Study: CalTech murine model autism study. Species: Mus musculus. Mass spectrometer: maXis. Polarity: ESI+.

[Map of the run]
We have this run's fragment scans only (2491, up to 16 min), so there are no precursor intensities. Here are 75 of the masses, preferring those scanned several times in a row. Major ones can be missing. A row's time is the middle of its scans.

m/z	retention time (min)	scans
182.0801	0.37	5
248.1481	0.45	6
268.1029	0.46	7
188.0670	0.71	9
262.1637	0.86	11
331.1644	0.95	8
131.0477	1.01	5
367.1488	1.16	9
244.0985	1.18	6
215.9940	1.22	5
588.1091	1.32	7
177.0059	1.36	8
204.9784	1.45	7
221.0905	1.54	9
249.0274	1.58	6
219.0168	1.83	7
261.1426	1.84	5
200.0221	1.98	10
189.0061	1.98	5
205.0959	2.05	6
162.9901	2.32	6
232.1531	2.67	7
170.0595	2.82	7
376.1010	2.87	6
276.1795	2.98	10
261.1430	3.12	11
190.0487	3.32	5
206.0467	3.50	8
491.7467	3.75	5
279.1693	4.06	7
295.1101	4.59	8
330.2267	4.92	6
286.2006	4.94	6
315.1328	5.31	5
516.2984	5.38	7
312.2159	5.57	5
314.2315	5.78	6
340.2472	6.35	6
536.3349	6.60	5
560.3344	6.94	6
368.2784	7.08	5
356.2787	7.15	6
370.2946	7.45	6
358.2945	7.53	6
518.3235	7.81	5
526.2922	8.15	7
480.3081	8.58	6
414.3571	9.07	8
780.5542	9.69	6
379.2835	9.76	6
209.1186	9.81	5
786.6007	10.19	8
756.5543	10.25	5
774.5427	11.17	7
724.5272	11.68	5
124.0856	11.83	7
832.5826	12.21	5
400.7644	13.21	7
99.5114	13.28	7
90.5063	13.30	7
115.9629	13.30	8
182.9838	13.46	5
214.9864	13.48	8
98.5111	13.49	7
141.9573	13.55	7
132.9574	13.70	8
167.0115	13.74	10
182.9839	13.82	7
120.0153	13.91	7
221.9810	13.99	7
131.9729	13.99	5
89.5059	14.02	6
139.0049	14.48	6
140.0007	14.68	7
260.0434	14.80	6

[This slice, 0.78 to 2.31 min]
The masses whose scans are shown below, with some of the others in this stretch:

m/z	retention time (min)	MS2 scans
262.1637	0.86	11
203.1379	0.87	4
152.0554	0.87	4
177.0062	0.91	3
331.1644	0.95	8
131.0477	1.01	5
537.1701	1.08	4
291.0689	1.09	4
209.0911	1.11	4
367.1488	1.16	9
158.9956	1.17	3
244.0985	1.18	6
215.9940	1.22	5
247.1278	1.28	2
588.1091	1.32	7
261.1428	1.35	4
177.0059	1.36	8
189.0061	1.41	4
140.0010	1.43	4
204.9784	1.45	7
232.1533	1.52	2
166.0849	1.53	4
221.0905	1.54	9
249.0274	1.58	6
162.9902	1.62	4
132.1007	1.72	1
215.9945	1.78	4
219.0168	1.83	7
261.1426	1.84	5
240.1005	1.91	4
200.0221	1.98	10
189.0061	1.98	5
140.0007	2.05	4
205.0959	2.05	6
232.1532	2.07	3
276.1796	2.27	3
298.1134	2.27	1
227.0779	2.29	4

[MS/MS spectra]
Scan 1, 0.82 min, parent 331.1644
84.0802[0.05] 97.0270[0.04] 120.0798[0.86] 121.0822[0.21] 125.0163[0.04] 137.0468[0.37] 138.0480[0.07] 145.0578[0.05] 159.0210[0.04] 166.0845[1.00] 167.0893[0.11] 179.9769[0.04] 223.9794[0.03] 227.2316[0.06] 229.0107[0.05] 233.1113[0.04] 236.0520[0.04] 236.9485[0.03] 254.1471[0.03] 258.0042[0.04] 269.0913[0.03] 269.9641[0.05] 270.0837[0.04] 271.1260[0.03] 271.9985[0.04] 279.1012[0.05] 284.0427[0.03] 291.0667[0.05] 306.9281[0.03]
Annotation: Likely Phenylalanine, NC(Cc1ccccc1)C(=O)O (C9H11NO2, [2M+H]+). Another ion of the same compound would help confirm this.

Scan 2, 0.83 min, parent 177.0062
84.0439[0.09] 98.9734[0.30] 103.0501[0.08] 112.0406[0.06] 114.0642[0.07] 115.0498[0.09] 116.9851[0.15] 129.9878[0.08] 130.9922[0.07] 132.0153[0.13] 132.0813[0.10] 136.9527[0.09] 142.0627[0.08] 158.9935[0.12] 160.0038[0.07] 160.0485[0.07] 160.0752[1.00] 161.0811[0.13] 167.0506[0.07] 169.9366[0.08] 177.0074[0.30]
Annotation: Losses from the precursor: C2H4O2 to 116.9851. Fragments with one fitting formula: 84.0439 C4H6NO+. No confident formula. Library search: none.

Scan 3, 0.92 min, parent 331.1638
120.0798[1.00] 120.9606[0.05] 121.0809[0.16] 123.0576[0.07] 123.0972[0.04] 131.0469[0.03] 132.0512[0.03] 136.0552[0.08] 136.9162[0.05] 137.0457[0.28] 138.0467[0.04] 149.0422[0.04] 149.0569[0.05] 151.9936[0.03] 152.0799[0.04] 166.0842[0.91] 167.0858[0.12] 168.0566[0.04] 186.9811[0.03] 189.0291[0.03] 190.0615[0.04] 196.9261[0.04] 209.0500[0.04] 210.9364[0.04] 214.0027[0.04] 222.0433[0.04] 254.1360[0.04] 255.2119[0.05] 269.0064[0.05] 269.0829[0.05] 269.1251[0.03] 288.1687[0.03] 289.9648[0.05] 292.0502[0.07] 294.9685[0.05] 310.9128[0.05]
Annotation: Likely Phenylalanine, NC(Cc1ccccc1)C(=O)O (C9H11NO2, [2M+H]+). Another ion of the same compound would help confirm this.

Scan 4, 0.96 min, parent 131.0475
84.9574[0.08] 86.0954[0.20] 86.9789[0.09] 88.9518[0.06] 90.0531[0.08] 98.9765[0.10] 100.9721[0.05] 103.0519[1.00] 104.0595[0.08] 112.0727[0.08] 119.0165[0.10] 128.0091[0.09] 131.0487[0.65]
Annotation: Losses from the precursor: CO to 103.0519. No confident formula. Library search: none.

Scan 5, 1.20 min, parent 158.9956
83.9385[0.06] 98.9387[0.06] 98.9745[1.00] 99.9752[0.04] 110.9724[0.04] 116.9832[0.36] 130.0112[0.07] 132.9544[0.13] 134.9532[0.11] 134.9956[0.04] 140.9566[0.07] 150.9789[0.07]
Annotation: Likely inorganic or metal-containing ion.

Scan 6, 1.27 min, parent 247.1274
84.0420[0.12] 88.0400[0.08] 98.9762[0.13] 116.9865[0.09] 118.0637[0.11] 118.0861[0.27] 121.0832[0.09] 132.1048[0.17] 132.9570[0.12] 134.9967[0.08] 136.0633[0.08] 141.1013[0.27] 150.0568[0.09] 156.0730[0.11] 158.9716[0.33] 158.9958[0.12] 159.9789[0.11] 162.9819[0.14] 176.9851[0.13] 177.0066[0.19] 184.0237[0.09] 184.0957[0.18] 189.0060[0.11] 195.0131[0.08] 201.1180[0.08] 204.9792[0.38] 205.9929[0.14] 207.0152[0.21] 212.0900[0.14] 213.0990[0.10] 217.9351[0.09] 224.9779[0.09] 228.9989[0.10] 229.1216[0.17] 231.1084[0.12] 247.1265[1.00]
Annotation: Losses from the precursor: H2O + NH3 to 212.0900, C5H7NO3 to 118.0861. The ion is C10H19N2O5+. A better scan would help confirm this. Much of the strong signal is not assigned to this ion.

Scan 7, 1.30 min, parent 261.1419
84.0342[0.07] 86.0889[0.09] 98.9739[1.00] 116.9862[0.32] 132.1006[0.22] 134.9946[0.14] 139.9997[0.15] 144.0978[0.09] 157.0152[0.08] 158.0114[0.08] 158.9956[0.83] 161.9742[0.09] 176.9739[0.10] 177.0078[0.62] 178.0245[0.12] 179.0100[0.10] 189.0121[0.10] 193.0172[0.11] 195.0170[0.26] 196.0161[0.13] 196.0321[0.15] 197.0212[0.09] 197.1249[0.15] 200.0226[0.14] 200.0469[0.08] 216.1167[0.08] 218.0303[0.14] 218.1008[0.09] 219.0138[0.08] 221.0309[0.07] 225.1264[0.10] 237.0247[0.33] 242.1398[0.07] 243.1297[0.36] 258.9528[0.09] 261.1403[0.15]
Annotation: Losses from the precursor: H2O to 243.1297, CH2O2 + H2O to 197.1249, C5H7NO3 to 132.1006. Tentative composition C11H21N2O5+. The call may need more than this one scan. Much of the strong signal is not assigned to this ion.

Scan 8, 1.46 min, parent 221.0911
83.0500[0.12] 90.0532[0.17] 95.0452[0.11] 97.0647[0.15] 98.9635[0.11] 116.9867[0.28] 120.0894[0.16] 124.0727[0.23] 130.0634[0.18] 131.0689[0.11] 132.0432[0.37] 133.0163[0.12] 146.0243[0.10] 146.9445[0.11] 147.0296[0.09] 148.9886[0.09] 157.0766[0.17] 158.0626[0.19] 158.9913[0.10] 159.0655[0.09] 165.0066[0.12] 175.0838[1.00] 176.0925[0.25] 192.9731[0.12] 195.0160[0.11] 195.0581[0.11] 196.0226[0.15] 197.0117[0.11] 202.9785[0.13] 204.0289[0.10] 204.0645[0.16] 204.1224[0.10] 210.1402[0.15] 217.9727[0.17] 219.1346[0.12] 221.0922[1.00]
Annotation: Losses from the precursor: NH3 to 204.0645, CH2O2 to 175.0838. Assigned ions: 132.0432 C8H6NO+, 130.0634 C9H8N+, 90.0532 C3H8NO2+. C11H13N2O3+; most likely C11H12N2O3 as [M+H]+. No structure assigned.

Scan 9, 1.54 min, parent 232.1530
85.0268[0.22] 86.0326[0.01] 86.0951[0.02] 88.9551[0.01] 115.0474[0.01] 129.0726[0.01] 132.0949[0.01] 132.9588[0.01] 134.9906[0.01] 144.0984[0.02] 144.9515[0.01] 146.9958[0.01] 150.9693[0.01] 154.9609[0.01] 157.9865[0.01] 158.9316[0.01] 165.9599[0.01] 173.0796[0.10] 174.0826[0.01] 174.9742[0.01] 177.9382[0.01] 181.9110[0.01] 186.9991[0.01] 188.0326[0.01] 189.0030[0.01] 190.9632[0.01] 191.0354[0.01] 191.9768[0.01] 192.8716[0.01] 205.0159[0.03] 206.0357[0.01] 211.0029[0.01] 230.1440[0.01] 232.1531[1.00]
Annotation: Fragment formulas: 173.0796 C8H13O4+, 86.0951 C5H12N+, 85.0268 C4H5O2+. The ion is C11H22NO4+.

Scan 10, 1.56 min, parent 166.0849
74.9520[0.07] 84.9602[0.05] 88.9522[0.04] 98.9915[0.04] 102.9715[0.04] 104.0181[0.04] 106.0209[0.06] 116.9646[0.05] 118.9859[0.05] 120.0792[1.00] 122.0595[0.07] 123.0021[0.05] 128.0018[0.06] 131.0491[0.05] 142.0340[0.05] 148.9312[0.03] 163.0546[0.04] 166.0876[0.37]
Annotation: Fragment formulas: 131.0491 C9H7O+, 122.0595 C7H8NO+, 120.0792 C8H10N+. C9H12NO2+; most likely C9H11NO2 as [M+H]+. No structure assigned.
Ranked candidates for C9H11NO2 [M+H]+: Phenylalanine, NC(Cc1ccccc1)C(=O)O, p=0.36 | something else, p=0.64

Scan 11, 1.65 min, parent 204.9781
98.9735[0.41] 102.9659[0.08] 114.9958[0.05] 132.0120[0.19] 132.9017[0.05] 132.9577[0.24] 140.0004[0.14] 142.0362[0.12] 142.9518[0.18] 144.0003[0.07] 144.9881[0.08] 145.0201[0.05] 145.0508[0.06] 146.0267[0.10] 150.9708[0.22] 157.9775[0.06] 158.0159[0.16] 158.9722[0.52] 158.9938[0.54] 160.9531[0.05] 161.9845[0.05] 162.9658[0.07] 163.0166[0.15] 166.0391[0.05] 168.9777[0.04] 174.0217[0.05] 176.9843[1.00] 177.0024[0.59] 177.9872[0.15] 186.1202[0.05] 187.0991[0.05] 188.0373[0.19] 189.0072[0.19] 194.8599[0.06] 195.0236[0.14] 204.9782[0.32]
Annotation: Likely inorganic or metal-containing ion. A better scan would help confirm this.

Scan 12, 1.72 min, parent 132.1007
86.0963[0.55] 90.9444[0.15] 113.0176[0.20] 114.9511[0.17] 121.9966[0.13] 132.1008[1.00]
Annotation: C6H14NO2+; most likely C6H13NO2 as [M+H]+. No structure assigned.

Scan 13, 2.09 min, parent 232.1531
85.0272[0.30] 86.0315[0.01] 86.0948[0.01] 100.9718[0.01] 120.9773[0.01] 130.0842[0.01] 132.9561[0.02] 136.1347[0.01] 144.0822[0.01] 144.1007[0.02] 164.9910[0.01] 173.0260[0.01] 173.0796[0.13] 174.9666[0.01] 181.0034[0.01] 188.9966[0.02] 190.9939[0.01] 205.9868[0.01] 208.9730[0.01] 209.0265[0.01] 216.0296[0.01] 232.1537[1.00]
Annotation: Fragment formulas: 173.0796 C8H13O4+, 144.1007 C7H14NO2+, 86.0948 C5H12N+, 85.0272 C4H5O2+. Fragments are those of a acylcarnitine. Mass fits CAR 4:0, C11H21NO4, as [M+H]+.

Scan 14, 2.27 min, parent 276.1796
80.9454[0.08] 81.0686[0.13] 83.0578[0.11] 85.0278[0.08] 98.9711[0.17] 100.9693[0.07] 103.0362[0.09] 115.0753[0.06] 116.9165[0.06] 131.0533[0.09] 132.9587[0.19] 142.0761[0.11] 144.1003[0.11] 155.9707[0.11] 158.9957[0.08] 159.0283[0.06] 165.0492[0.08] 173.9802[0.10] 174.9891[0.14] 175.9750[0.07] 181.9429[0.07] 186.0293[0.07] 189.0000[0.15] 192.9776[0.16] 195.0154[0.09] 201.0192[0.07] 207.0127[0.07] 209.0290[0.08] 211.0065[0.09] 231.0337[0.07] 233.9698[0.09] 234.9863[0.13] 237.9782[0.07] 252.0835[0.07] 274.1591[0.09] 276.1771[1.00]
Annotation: Fragments: 144.1003 C7H14NO2+, 81.0686 C6H9+. Level 3: CAR 6:0;O | C13H25NO5 | [M+H]+.

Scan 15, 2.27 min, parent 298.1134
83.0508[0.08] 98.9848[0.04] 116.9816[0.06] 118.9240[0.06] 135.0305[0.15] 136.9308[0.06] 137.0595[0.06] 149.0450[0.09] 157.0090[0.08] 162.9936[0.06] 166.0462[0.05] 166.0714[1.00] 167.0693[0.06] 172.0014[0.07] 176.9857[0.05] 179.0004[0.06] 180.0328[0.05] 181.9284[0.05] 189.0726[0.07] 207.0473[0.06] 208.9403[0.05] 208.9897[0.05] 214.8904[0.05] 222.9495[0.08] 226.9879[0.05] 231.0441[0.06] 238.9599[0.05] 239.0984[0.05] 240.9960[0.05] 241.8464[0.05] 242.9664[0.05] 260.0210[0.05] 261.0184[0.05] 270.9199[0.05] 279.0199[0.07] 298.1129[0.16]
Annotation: Fragment formulas: 166.0714 C6H8N5O+, 149.0450 C6H5N4O+, 137.0595 C8H9O2+, 116.9816 C3HO5+. The ion is C11H16N5O5+. Likely class: Purine nucleosides.

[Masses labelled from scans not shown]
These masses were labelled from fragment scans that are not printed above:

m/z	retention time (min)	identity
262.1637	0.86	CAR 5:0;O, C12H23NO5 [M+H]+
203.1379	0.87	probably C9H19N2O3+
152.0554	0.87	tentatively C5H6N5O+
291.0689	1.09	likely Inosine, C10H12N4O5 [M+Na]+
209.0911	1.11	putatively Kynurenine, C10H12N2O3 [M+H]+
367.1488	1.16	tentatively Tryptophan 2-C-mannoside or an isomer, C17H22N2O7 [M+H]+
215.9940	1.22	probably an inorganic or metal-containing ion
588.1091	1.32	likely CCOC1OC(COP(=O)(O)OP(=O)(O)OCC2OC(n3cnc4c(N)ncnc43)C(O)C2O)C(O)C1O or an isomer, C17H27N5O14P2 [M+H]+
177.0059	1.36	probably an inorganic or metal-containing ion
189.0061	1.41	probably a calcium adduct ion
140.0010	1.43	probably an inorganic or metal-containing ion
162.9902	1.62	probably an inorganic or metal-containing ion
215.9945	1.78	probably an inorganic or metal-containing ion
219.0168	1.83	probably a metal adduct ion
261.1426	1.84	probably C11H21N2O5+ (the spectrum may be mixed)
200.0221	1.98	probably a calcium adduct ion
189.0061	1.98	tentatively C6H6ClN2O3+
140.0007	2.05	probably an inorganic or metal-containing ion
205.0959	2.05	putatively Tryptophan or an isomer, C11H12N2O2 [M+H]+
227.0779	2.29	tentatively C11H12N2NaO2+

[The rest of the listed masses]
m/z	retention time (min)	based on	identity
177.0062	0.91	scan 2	unknown
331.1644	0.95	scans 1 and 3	likely Phenylalanine, C9H11NO2 [2M+H]+
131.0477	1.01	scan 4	unknown
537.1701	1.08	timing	probably [2M+H]+ of the molecule that gives 291.0689 (likely Inosine)
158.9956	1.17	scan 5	probably an inorganic or metal-containing ion
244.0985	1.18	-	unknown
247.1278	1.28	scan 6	probably C10H19N2O5+ (the spectrum may be mixed)
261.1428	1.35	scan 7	tentatively C11H21N2O5+ (the spectrum may be mixed)
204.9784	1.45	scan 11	probably an inorganic or metal-containing ion
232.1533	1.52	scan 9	C11H22NO4+
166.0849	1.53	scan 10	probably C9H11NO2 [M+H]+
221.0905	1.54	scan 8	probably C11H12N2O3 [M+H]+
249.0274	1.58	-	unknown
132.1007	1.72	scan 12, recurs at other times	probably C6H13NO2 [M+H]+ (perhaps background, or a peak's tail)
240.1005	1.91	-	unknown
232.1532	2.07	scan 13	CAR 4:0, C11H21NO4 [M+H]+
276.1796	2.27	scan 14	CAR 6:0;O, C13H25NO5 [M+H]+
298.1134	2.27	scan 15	C11H16N5O5+

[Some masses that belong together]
- At 1.09 min, 2 masses probably come from one molecule, likely Inosine (C10H12N4O5): 291.0689 [M+Na]+ and 537.1701 [2M+H]+.